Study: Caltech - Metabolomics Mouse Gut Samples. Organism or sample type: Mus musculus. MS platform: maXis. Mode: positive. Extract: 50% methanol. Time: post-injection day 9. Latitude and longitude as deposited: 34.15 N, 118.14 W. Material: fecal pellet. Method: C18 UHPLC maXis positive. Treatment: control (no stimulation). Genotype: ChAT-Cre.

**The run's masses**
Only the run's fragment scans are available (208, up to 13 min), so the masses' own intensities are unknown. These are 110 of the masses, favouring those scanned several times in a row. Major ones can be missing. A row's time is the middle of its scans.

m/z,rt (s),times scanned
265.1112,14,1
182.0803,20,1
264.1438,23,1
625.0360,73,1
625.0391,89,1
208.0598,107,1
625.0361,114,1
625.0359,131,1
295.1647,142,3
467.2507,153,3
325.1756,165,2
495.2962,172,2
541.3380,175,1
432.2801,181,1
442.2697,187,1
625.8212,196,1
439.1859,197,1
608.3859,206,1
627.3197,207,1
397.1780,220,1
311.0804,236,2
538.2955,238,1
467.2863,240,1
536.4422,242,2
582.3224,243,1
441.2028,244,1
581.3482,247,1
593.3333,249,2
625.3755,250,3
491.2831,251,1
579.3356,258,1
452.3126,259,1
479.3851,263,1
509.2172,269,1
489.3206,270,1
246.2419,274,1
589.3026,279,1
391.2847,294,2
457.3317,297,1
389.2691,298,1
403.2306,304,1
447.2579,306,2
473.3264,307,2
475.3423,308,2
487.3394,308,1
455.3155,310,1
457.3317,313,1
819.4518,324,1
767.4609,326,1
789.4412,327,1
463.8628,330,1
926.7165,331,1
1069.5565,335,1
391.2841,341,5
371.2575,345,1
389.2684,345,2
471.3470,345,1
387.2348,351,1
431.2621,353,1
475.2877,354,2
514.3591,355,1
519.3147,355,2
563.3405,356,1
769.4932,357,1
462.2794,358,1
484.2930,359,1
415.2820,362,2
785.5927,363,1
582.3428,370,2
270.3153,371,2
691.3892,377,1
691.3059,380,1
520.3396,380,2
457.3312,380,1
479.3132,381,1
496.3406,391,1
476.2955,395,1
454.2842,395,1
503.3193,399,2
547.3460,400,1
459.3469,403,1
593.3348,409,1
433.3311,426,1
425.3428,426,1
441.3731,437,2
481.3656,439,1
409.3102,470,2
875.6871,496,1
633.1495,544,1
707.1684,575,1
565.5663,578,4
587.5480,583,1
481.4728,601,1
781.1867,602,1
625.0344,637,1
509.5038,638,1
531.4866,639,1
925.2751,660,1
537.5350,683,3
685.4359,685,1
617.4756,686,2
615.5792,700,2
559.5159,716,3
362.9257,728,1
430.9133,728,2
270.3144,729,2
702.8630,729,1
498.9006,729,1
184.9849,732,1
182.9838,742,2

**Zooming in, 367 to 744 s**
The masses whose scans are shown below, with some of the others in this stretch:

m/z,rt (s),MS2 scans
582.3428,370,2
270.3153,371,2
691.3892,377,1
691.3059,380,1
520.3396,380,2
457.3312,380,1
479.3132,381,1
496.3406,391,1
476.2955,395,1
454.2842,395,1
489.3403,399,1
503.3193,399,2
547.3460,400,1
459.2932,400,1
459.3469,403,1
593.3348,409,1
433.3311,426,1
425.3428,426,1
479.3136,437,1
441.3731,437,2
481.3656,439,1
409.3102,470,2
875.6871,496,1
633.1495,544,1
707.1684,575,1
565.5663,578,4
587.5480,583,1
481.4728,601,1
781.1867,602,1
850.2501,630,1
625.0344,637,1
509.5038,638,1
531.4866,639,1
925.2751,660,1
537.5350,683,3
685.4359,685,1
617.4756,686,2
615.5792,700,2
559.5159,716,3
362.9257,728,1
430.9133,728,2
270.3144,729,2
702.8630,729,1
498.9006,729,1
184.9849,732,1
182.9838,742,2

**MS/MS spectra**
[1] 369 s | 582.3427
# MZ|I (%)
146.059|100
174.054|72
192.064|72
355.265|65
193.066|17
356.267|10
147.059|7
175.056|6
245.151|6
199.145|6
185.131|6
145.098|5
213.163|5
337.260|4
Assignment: C34H48NO7+; most likely C34H47NO7 as [M+H]+. No structure assigned. Confidence 0.91. Likely class: Steroids and steroid derivatives. A better scan would help confirm this.
Peak assignments: 146.059 = C9H8NO+ | 174.054 = C10H8NO2+ | 185.131 = C14H17+ | 192.064 = C10H10NO3+ | 213.163 = C16H21+ | 245.151 = C16H21O2+
Chance of each structure for C34H47NO7 [M+H]+: CC(CCC(=O)O)C1CCC2C3C(O)CC4CC(OC(=O)CC5C(=O)Nc6ccccc65)CCC4(C)C3CC(O)C12C (in silico), p=0.15 | not listed, p=0.85

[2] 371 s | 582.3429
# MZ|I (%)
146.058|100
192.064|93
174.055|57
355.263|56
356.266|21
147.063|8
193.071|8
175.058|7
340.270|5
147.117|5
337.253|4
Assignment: C34H48NO7+; most likely C34H47NO7 as [M+H]+. No structure assigned. A better scan would help confirm this. Confidence 0.90.
Peak assignments: 174.055 = C10H8NO2+ | 192.064 = C10H10NO3+ | 193.071 = C7H13O6+ | 355.263 = C24H35O2+
Chance of each structure for C34H47NO7 [M+H]+: CC(CCC(=O)O)C1CCC2C3C(O)CC4CC(OC(=O)CC5C(=O)Nc6ccccc65)CCC4(C)C3CC(O)C12C (in silico), p=0.13 | not listed, p=0.87

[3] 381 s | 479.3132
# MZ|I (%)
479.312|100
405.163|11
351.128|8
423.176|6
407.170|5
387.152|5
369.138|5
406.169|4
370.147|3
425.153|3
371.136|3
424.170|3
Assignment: The ion is C29H44NaO4+. Another ion of the same compound would help confirm this.

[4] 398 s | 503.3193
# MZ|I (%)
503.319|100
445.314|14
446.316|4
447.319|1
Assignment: Tentative composition C24H48NaO9+. Confidence 0.59.
Chance of each structure for C24H48O9 [M+Na]+: CCCCCCCCCCOCCOCCOCCOCCOCCOCCOCC(=O)O, p=0.43 | not listed, p=0.57

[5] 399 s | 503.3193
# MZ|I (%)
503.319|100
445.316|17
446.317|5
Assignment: Tentative composition C24H48NaO9+. Confidence 0.59.
Peak assignments: 445.316 = C24H45O7+ | 503.319 = C24H48NaO9+ precursor
Chance of each structure for C24H48O9 [M+Na]+: CCCCCCCCCCOCCOCCOCCOCCOCCOCCOCC(=O)O, p=0.43 | not listed, p=0.57

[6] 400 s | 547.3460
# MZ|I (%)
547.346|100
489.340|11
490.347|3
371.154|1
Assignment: C26H52NaO10+; most likely C26H52O10 as [M+Na]+. No structure assigned. A better scan would help confirm this. Confidence 0.76.
Chance of each structure for C26H52O10 [M+Na]+: CCCCCCCCCCOCCOCCOCCOCCOCCOCCOCCOCC(=O)O, p=0.33 | not listed, p=0.67

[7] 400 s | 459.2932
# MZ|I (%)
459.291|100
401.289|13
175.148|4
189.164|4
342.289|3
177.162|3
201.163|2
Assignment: Tentative composition C22H44NaO8+. A better scan would help confirm this. Confidence 0.70.
Peak assignments: 175.148 = C13H19+ | 177.162 = C13H21+ | 189.164 = C14H21+ | 201.163 = C15H21+ | 401.289 = C22H41O6+ | 459.291 = C22H44NaO8+ precursor
Chance of each structure for C22H44O8 [M+Na]+: CCCCCCCCCCOCCOCCOCCOCCOCCOCC(=O)O, p=0.29 | not listed, p=0.71

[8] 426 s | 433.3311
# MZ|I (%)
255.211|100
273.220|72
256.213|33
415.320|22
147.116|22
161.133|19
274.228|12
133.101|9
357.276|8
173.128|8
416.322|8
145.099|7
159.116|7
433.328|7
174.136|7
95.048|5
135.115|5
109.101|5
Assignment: [M+H]+ of C27H44O4; a weak lead is Barbourgenin, CC1C2C(CC3C4CCC5CC(O)CCC5(C)C4CCC32C)OC12CCC(CO)CO2 or something close to it. Confidence 0.50.
Peak assignments: 95.048 = C6H7O+ | 109.101 = C8H13+ | 133.101 = C10H13+ | 135.115 = C10H15+ | 147.116 = C11H15+ | 159.116 = C12H15+ | 161.133 = C12H17+ | 255.211 = C19H27+ | 273.220 = C19H29O+ | 274.228 = C19H30O+• | 357.276 = C24H37O2+ loss of C3H8O2 | 415.320 = C27H43O3+ loss of H2O | 433.328 = C27H45O4+ precursor

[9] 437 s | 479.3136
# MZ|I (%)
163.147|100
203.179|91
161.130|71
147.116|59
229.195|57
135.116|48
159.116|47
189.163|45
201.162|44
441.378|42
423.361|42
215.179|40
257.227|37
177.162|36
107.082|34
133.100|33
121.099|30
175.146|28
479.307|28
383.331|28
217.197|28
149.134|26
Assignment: Fragments with one fitting formula: 163.147 C12H19+, 159.116 C12H15+, 147.116 C11H15+, 135.116 C10H15+, 133.100 C10H13+. No formula scored well. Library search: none.

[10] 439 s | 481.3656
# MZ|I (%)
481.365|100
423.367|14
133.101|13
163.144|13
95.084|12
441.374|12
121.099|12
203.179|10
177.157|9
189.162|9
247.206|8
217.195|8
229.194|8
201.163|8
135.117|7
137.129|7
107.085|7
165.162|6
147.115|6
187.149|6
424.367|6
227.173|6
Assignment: C30H50NaO3+; most likely C30H50O3 as [M+Na]+. No structure assigned. A better scan would help confirm this. Confidence 0.81.
Peak assignments: 107.085 = C8H11+ | 133.101 = C10H13+ | 135.117 = C10H15+ | 165.162 = C12H21+ | 189.162 = C14H21+ | 201.163 = C15H21+ | 203.179 = C15H23+ | 229.194 = C17H25+ | 481.365 = C30H50NaO3+ precursor

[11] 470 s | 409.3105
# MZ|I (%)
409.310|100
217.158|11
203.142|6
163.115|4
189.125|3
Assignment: Tentative composition C28H41O2+. Confidence 0.90.
Peak assignments: 189.125 = C13H17O+ | 203.142 = C14H19O+ | 217.158 = C15H21O+ | 409.310 = C28H41O2+ precursor
Chance of each structure for C28H40O2 [M+H]+: CC1CC(=O)CC2(C)C1CCC1(C)C2CC=C2C3=C(CCC(C)(C)C3=O)CCC21C, p=0.40 | ganodesterone, CC(C)C(C)C=CC(C)C1CCC2C3=CC(=O)C4=CC(=O)CCC4(C)C3CCC21C, p=0.07 | CC=C(CC)C(c1cc(C(C)(C)C)c(O)cc1C)c1cc(C(C)(C)C)c(O)cc1C, p=0.05 | not listed, p=0.48

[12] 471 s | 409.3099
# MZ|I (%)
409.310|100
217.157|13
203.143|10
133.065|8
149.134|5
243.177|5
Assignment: Tentative composition C28H41O2+. Confidence 0.86.
Peak assignments: 203.143 = C14H19O+ | 217.157 = C15H21O+ | 409.310 = C28H41O2+ precursor

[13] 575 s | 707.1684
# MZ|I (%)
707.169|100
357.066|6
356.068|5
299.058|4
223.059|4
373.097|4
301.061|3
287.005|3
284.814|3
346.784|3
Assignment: Likely siloxane background ion. A better scan would help confirm this. Confidence 0.93.

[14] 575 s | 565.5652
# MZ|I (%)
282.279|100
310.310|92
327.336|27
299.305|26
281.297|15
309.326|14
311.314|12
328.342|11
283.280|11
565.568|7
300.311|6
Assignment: [M+H]+ of C36H72N2O2; probably N-[2-(hexadecanoylamino)ethyl]octadecanamide, CCCCCCCCCCCCCCCCCC(=O)NCCNC(=O)CCCCCCCCCCCCCCC or a near isomer. Confidence 0.73. Likely class: Fatty Acyls.
Peak assignments: 282.279 = C18H36NO+ | 299.305 = C18H39N2O+ | 309.326 = C20H41N2+ | 310.310 = C20H40NO+ | 327.336 = C20H43N2O+ | 565.568 = C36H73N2O2+ precursor

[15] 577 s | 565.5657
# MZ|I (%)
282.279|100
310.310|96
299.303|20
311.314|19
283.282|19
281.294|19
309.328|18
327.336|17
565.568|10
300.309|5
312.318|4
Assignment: [M+H]+ of C36H72N2O2; probably N-[2-(hexadecanoylamino)ethyl]octadecanamide, CCCCCCCCCCCCCCCCCC(=O)NCCNC(=O)CCCCCCCCCCCCCCC or a near isomer. Confidence 0.73.
Peak assignments: 281.294 = C18H37N2+ | 282.279 = C18H36NO+ | 299.303 = C18H39N2O+ | 310.310 = C20H40NO+ | 327.336 = C20H43N2O+ | 565.568 = C36H73N2O2+ precursor

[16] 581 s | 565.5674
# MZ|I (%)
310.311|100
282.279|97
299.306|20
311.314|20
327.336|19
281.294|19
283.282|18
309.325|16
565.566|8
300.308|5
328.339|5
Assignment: [M+H]+ of C36H72N2O2; probably N-[2-(hexadecanoylamino)ethyl]octadecanamide, CCCCCCCCCCCCCCCCCC(=O)NCCNC(=O)CCCCCCCCCCCCCCC or a near isomer. Confidence 0.73.
Peak assignments: 281.294 = C18H37N2+ | 282.279 = C18H36NO+ | 309.325 = C20H41N2+ | 310.311 = C20H40NO+ | 327.336 = C20H43N2O+ | 565.566 = C36H73N2O2+ precursor

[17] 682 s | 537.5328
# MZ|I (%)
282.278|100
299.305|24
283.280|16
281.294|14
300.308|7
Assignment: [M+H]+ of C34H68N2O2; a weak lead is N-[2-(hexadecanoylamino)ethyl]hexadecanamide, CCCCCCCCCCCCCCCC(=O)NCCNC(=O)CCCCCCCCCCCCCCC or something close to it. Confidence 0.66.
Peak assignments: 281.294 = C18H37N2+ | 282.278 = C18H36NO+ | 299.305 = C18H39N2O+

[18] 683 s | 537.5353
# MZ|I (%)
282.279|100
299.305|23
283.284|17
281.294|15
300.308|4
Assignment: [M+H]+ of C34H68N2O2; a weak lead is N-[2-(hexadecanoylamino)ethyl]hexadecanamide, CCCCCCCCCCCCCCCC(=O)NCCNC(=O)CCCCCCCCCCCCCCC or something close to it. Confidence 0.68.
Peak assignments: 281.294 = C18H37N2+ | 282.279 = C18H36NO+ | 299.305 = C18H39N2O+

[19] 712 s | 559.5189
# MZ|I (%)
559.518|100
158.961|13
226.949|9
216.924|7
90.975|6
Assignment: Likely inorganic or metal-containing ion. Confidence 0.80.

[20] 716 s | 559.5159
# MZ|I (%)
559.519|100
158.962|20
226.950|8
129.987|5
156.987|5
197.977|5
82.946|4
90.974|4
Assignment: Likely inorganic or metal-containing ion. A better scan would help confirm this. Confidence 0.78.

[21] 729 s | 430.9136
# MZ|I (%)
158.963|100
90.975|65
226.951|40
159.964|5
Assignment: Likely salt cluster ion. Confidence 0.80.

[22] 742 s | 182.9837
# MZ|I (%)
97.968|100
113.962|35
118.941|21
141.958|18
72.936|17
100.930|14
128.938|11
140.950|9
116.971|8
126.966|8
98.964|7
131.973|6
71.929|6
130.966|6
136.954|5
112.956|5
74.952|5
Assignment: Likely inorganic or metal-containing ion. Confidence 0.80.

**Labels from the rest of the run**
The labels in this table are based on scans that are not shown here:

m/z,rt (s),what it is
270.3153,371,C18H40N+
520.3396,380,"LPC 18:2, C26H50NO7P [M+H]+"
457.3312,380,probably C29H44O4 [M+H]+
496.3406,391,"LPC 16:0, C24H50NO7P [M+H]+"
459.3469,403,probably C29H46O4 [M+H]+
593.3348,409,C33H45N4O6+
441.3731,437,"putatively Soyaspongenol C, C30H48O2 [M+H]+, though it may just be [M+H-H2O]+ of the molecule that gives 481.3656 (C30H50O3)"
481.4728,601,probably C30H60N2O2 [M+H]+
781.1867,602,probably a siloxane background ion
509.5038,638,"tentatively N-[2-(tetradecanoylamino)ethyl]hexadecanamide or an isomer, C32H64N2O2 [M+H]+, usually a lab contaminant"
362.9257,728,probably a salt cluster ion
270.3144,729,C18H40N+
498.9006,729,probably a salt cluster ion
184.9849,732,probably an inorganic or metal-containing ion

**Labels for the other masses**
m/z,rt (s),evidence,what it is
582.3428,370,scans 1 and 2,probably C34H47NO7 [M+H]+
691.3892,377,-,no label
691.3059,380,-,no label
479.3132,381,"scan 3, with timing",probably [M+Na]+ of the molecule that gives 457.3312 (C29H44O4)
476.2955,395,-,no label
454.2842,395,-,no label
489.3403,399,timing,probably [M+H-2H2O]+ of the molecule that gives 547.3460 (C26H52O10)
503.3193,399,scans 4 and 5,tentatively C24H48NaO9+
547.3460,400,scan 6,probably C26H52O10 [M+Na]+
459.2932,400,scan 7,tentatively C22H44NaO8+
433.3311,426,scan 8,"tentatively Barbourgenin or an isomer, C27H44O4 [M+H]+"
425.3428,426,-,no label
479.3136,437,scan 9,no label
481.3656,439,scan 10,probably C30H50O3 [M+Na]+
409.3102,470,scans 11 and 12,tentatively C28H41O2+
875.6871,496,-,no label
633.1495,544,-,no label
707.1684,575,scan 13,probably a siloxane background ion
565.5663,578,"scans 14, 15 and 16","likely N-[2-(hexadecanoylamino)ethyl]octadecanamide or an isomer, C36H72N2O2 [M+H]+, usually a lab contaminant"
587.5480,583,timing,"probably [M+Na]+ of the molecule that gives 565.5663 (likely N-[2-(hexadecanoylamino)ethyl]octadecanamide or an isomer), usually a lab contaminant"
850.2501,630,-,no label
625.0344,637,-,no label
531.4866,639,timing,"probably [M+Na]+ of the molecule that gives 509.5038 (C32H64N2O2), usually a lab contaminant"
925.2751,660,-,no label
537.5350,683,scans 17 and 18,"tentatively N-[2-(hexadecanoylamino)ethyl]hexadecanamide or an isomer, C34H68N2O2 [M+H]+, usually a lab contaminant"
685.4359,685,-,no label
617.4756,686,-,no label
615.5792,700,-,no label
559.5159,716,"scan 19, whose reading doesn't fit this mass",no label
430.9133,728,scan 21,probably a salt cluster ion
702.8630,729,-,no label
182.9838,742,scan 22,probably an inorganic or metal-containing ion

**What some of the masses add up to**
- At 380 s, 2 masses probably come from one molecule, C29H44O4: 457.3312 [M+H]+ and 479.3132 [M+Na]+.
- At 400 s, 2 masses probably come from one molecule, C26H52O10: 547.3460 [M+Na]+ and 489.3403 [M+H-2H2O]+.
- At 578 s, 2 masses probably come from one molecule, likely N-[2-(hexadecanoylamino)ethyl]octadecanamide or an isomer (C36H72N2O2), usually a lab contaminant: 565.5663 [M+H]+ and 587.5480 [M+Na]+.
- At 638 s, 2 masses probably come from one molecule, tentatively N-[2-(tetradecanoylamino)ethyl]hexadecanamide or an isomer (C32H64N2O2), usually a lab contaminant: 509.5038 [M+H]+ and 531.4866 [M+Na]+.